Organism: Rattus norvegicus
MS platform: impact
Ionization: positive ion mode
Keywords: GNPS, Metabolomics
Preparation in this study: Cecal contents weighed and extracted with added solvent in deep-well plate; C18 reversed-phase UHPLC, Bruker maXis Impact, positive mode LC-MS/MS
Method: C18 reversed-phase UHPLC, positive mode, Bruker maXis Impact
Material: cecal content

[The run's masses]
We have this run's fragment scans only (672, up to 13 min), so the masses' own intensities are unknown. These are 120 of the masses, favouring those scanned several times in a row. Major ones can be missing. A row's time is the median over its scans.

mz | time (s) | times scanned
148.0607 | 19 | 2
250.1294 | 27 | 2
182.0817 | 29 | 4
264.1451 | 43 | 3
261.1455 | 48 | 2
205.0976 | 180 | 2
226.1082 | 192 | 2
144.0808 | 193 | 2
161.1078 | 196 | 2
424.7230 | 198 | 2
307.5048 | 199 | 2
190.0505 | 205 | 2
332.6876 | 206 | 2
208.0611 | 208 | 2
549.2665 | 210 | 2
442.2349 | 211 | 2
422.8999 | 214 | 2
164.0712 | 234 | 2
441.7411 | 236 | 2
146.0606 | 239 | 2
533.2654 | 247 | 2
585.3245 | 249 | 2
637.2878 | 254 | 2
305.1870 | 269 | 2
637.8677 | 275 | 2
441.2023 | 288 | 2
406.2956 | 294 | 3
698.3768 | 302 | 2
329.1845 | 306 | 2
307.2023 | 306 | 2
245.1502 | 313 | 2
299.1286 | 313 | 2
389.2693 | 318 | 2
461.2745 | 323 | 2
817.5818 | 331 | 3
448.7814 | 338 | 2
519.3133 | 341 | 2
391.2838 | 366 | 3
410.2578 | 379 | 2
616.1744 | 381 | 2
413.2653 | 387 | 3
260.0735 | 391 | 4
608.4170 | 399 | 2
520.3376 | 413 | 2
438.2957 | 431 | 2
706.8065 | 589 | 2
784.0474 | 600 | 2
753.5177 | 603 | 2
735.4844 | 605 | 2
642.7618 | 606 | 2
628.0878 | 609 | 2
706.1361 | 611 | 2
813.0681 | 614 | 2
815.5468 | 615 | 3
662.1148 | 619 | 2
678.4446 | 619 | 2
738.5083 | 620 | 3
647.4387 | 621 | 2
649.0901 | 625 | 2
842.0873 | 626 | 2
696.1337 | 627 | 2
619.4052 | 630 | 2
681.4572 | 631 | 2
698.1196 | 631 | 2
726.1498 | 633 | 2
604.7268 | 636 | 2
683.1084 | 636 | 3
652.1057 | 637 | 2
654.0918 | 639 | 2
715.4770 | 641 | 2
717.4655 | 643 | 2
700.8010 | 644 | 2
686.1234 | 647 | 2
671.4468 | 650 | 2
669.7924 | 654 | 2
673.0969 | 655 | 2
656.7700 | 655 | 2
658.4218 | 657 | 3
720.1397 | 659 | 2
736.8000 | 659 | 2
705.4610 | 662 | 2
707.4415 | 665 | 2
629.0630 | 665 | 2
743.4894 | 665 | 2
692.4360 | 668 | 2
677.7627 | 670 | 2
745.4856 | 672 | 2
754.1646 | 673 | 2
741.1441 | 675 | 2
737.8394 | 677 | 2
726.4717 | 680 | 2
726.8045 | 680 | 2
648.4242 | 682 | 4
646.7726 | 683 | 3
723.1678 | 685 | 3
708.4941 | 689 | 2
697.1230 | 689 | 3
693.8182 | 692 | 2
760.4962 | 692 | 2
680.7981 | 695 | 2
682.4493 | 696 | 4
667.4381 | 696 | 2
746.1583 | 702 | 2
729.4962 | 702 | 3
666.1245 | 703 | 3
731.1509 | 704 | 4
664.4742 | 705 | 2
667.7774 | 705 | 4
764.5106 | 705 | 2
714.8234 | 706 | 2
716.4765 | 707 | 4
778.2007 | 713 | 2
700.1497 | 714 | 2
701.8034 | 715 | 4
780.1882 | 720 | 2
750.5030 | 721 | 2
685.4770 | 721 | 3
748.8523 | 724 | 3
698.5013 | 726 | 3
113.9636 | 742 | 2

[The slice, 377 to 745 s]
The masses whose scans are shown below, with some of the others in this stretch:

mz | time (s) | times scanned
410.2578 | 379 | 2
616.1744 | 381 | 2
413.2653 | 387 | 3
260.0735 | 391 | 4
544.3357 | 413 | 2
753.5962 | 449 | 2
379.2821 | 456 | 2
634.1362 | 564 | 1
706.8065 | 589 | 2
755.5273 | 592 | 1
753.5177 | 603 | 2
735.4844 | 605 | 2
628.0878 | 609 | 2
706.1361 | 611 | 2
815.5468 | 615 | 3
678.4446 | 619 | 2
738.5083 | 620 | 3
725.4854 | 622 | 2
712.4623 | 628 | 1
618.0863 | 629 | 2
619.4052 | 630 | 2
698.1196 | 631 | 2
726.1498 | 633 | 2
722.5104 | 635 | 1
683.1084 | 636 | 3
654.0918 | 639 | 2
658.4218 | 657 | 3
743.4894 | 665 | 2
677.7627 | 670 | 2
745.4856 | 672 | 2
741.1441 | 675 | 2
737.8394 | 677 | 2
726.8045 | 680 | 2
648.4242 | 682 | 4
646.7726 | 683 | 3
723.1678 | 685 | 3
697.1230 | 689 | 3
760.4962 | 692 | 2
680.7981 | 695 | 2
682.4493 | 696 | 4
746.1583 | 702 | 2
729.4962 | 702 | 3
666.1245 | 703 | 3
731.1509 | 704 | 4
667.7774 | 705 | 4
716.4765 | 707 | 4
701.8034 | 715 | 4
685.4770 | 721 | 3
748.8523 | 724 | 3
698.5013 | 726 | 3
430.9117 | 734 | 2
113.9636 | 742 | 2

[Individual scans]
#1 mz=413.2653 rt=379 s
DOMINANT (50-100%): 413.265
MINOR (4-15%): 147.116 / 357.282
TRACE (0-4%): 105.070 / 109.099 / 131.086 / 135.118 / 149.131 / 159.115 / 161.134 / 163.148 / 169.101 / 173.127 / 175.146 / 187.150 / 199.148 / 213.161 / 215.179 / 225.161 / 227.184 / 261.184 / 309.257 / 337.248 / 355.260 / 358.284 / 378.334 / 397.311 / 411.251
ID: Likely formula C24H38O4 ([M+Na]+, ion C24H38NaO4+). (p = 0.78). Likely class: Steroids and steroid derivatives.
Assigned peaks: 105.070 C8H9+; 131.086 C10H11+; 135.118 C10H15+; 147.116 C11H15+; 161.134 C12H17+; 163.148 C12H19+; 187.150 C14H19+; 199.148 C15H19+; 337.248 C22H34NaO+; 413.265 C24H38NaO4+ precursor

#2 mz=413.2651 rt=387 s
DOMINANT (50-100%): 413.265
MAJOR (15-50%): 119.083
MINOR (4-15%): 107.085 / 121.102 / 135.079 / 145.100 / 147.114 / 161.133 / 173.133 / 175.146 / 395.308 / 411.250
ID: Likely formula C24H38O4 ([M+Na]+, ion C24H38NaO4+). (p = 0.72).
Assigned peaks: 121.102 C9H13+; 161.133 C12H17+; 173.133 C13H17+; 413.265 C24H38NaO4+ precursor
Ranked candidates for C24H38O4 [M+Na]+: CC(CCC(=O)O)C1CCC2C3CC(=O)C4CC(O)CCC4(C)C3CCC12C: 0.25; 7alpha-hydroxy-3-oxo-5beta-cholan-24-oate, CC(CCC(=O)O)C1CCC2C3C(O)CC4CC(=O)CCC4(C)C3CCC12C: 0.14; 12alpha-hydroxy-3-oxo-5beta-cholan-24-oate, CC(CCC(=O)O)C1CCC2C3CCC4CC(=O)CCC4(C)C3CC(O)C12C: 0.14; other: 0.47

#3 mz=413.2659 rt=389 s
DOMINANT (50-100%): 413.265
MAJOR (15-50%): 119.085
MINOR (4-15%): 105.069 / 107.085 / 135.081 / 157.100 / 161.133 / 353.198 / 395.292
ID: Tentatively 7alpha-hydroxy-3-oxo-5beta-cholan-24-oate, CC(CCC(=O)O)C1CCC2C3C(O)CC4CC(=O)CCC4(C)C3CCC12C or a related isomer (C24H38O4, [M+Na]+). (p = 0.53).
Assigned peaks: 105.069 C8H9+; 135.081 C9H11O+; 161.133 C12H17+; 413.265 C24H38NaO4+ precursor
Ranked candidates for C24H38O4 [M+Na]+: 7alpha-hydroxy-3-oxo-5beta-cholan-24-oate, CC(CCC(=O)O)C1CCC2C3C(O)CC4CC(=O)CCC4(C)C3CCC12C: 0.25; CC(CCC(=O)O)C1CCC2C3CC(=O)C4CC(O)CCC4(C)C3CCC12C: 0.17; Apocholic acid, CC(CCC(=O)O)C1CCC2=C3CCC4CC(O)CCC4(C)C3CC(O)C21C: 0.13; 3beta-Hydroxy-11-oxo-5beta-cholan-24-oic Acid, CC(CCC(=O)O)C1CCC2C3CCC4CC(O)CCC4(C)C3C(=O)CC12C: 0.07; other: 0.38

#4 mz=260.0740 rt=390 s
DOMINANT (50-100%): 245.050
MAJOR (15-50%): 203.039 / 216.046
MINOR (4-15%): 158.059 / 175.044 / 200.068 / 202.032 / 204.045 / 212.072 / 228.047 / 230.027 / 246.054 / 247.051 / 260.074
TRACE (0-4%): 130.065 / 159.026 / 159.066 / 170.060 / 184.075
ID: Likely formula C14H13NO2S ([M+H]+, ion C14H14NO2S+). (p = 0.88).
Assigned peaks: 158.059 C10H8NO+; 200.068 C12H10NO2+; 202.032 C11H8NOS+; 212.072 C13H10NO2+; 216.046 C12H10NOS+; 228.047 C13H10NOS+; 230.027 C12H8NO2S+; 260.074 C14H14NO2S+ precursor

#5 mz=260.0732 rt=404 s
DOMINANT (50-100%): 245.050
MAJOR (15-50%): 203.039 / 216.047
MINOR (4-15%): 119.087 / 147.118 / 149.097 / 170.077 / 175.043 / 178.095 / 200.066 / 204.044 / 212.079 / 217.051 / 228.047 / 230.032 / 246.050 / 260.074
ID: Likely formula C14H13NO2S ([M+H]+, ion C14H14NO2S+). (p = 0.85).
Assigned peaks: 119.087 C9H11+; 216.047 C12H10NOS+; 228.047 C13H10NOS+; 260.074 C14H14NO2S+ precursor

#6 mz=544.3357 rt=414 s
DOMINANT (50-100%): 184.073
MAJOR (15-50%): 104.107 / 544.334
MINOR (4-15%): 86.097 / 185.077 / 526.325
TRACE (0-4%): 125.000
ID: A weak lead: LPC 20:4, C28H50NO7P, [M+H]+. (p = 0.60).
Assigned peaks: 86.097 C5H12N+; 104.107 C5H14NO+; 184.073 C5H15NO4P+; 526.325 C28H49NO6P+; 544.334 C28H51NO7P+ precursor

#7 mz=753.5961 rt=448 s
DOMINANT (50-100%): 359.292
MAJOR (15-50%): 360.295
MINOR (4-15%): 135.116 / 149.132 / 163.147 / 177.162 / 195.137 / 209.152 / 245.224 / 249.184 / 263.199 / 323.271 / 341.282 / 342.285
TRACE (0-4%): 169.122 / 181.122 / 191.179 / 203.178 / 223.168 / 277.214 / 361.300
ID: Tentative composition C48H81O6+. This scan alone may not settle the call. (p = 0.80).
Assigned peaks: 135.116 C10H15+; 149.132 C11H17+; 163.147 C12H19+; 177.162 C13H21+; 195.137 C12H19O2+; 209.152 C13H21O2+; 245.224 C18H29+; 249.184 C16H25O2+; 263.199 C17H27O2+; 323.271 C24H35+; 341.282 C24H37O+; 359.292 C24H39O2+

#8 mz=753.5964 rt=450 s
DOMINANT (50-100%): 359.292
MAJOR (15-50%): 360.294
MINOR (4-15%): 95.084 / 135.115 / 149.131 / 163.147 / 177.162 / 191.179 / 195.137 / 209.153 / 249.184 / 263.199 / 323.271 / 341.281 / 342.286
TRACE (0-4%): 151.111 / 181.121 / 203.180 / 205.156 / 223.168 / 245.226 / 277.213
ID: Tentative composition C48H81O6+. This scan alone may not settle the call. (p = 0.82).
Assigned peaks: 95.084 C7H11+; 135.115 C10H15+; 149.131 C11H17+; 163.147 C12H19+; 177.162 C13H21+; 191.179 C14H23+; 195.137 C12H19O2+; 209.153 C13H21O2+; 249.184 C16H25O2+; 263.199 C17H27O2+; 323.271 C24H35+; 341.281 C24H37O+; 359.292 C24H39O2+

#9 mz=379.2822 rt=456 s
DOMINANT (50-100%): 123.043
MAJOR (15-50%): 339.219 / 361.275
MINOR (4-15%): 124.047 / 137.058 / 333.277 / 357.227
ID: Likely formula C23H38O4 ([M+H]+, ion C23H39O4+). This scan alone may not settle the call. (p = 0.72).
Assigned peaks: 123.043 C7H7O2+; 137.058 C8H9O2+; 333.277 C22H37O2+; 361.275 C23H37O3+

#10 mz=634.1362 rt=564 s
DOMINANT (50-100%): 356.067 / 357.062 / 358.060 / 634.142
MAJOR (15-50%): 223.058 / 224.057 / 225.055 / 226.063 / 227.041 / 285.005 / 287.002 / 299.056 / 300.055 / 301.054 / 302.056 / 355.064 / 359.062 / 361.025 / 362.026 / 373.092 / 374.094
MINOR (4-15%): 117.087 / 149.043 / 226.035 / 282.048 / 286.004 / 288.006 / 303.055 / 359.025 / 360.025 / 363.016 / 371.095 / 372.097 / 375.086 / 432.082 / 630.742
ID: Formula candidates: C28H28NO16+, score 0.15. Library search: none.

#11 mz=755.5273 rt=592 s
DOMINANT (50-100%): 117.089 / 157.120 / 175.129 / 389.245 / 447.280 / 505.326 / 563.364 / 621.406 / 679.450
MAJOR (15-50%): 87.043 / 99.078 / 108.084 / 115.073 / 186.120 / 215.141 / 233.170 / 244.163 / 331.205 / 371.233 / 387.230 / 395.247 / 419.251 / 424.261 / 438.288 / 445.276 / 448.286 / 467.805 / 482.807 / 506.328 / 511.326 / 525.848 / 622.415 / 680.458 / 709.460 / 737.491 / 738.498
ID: Neutral losses: NH3 to 738.498. Fragments with one fitting formula: 87.043 C4H7O2+. Formula: undetermined. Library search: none.

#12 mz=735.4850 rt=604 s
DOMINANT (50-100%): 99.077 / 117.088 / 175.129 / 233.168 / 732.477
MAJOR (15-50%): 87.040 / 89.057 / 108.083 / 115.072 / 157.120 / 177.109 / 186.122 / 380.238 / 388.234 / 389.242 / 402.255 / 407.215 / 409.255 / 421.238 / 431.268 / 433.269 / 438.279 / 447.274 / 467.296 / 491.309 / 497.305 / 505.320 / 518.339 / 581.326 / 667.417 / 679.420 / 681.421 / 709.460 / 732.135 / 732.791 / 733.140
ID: Neutral losses: C4H8 to 679.420, C5H8 to 667.417. Formula: undetermined. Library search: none.

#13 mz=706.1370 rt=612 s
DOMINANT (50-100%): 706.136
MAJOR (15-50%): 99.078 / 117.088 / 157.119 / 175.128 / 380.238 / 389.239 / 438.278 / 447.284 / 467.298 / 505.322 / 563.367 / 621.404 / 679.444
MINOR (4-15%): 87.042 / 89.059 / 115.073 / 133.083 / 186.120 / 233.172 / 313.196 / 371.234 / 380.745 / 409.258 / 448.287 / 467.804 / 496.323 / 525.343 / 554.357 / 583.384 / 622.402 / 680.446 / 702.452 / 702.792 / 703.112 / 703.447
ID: Fragments with one fitting formula: 89.059 C4H9O2+, 87.042 C4H7O2+. Possible markers: 89.059 (polyethylene glycol unit). Formula: undetermined. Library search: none.

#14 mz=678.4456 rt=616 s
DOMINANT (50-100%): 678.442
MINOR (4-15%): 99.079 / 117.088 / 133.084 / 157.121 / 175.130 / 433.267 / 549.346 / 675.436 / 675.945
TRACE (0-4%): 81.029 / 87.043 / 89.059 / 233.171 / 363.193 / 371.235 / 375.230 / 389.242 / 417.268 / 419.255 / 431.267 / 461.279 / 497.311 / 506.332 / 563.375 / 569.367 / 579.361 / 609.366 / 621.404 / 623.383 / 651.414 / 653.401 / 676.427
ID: Fragments with one fitting formula: 89.059 C4H9O2+, 87.043 C4H7O2+. Possible markers: 89.059 (polyethylene glycol unit). Formula: undetermined. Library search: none.

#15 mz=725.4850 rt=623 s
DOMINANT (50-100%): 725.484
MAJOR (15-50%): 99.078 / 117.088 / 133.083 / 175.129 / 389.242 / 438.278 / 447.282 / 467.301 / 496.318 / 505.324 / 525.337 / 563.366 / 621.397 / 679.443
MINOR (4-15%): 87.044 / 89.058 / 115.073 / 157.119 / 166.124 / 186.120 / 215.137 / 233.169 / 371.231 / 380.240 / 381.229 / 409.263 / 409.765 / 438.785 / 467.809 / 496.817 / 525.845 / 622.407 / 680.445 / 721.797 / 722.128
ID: Neutral losses: C2H6O to 679.443. Fragments with one fitting formula: 87.044 C4H7O2+. Formula: undetermined. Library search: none.

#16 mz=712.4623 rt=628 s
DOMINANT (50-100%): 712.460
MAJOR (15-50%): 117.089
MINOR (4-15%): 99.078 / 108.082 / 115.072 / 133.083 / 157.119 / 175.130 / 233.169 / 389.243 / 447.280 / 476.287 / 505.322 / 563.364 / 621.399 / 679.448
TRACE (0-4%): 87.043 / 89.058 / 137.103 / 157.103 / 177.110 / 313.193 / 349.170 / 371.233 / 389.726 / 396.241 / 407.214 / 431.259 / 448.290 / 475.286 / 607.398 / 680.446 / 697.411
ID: Neutral losses: C3H9NO2 to 621.399. Fragments with one fitting formula: 108.082 C7H10N+, 89.058 C4H9O2+, 87.043 C4H7O2+. Possible markers: 89.058 (polyethylene glycol unit). Formula: undetermined. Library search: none.

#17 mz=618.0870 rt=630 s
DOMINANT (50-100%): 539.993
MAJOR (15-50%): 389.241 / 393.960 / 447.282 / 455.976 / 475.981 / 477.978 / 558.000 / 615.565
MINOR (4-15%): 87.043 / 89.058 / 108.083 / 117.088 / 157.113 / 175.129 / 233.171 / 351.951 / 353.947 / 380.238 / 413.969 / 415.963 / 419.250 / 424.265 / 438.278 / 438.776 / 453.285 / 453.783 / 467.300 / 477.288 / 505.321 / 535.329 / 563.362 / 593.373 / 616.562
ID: Fragments with one fitting formula: 108.083 C7H10N+, 87.043 C4H7O2+. Formula: undetermined. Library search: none.

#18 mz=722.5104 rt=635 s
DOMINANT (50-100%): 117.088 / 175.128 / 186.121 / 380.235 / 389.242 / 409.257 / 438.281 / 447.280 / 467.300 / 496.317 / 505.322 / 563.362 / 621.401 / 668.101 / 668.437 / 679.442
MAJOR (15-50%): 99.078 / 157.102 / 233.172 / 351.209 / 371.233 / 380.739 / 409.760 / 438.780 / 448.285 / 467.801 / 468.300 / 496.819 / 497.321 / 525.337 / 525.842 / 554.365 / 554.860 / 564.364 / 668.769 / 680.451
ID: Formula: undetermined. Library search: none.

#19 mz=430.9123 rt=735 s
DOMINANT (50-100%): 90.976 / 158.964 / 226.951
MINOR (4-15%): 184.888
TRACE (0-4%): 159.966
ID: Reads as salt cluster ion. (p = 0.80)

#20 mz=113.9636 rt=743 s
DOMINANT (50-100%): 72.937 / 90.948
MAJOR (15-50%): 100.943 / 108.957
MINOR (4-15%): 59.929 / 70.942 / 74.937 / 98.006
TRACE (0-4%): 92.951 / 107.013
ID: Reads as inorganic or metal-containing ion. (p = 0.80)

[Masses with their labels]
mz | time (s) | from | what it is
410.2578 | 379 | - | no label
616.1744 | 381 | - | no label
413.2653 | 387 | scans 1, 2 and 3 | tentatively 7alpha-hydroxy-3-oxo-5beta-cholan-24-oate or an isomer, C24H38O4 [M+Na]+
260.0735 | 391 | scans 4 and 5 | probably C14H13NO2S [M+H]+
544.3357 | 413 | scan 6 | tentatively LPC 20:4, C28H50NO7P [M+H]+
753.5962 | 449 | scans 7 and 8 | tentatively C48H81O6+
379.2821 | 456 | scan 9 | probably C23H38O4 [M+H]+
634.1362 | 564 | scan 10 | no label
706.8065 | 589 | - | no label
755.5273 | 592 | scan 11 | no label
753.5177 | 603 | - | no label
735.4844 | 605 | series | probably a PEG-type polymer or detergent, one of a series with steps of C2H4O
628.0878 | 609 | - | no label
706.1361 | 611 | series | probably a PEG-type polymer or detergent, one of a series with steps of C2H4O
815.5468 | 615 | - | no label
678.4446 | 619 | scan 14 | no label
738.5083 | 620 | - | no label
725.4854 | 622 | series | probably a PEG-type polymer or detergent, one of a series with steps of C2H4O
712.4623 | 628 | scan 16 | no label
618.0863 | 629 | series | probably a PEG-type polymer or detergent, one of a series with steps of C2H4O
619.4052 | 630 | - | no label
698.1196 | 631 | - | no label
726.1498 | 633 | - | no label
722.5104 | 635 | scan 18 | no label
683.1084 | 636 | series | probably a PEG-type polymer or detergent, one of a series with steps of C2H4O
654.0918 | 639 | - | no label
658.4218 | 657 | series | probably a PEG-type polymer or detergent, one of a series with steps of C2H4O
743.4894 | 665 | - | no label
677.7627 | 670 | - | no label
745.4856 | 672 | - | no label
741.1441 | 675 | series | probably a PEG-type polymer or detergent, one of a series with steps of C2H4O
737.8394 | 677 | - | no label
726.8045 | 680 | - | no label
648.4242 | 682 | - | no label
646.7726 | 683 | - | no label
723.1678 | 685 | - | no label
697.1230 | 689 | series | probably a PEG-type polymer or detergent, one of a series with steps of C2H4O
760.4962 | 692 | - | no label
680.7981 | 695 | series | probably a PEG-type polymer or detergent, one of a series with steps of C2H4O
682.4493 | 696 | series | probably a PEG-type polymer or detergent, one of a series with steps of C2H4O
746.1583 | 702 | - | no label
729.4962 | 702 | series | probably a PEG-type polymer or detergent, one of a series with steps of C2H4O
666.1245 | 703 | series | probably a PEG-type polymer or detergent, one of a series with steps of C2H4O
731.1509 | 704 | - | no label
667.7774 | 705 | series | probably a PEG-type polymer or detergent, one of a series with steps of C2H4O
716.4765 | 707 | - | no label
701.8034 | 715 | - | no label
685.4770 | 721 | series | probably a PEG-type polymer or detergent, one of a series with steps of C2H4O
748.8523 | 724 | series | probably a PEG-type polymer or detergent, one of a series with steps of C2H4O
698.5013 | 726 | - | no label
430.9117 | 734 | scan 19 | probably a salt cluster ion
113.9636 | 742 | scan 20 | probably an inorganic or metal-containing ion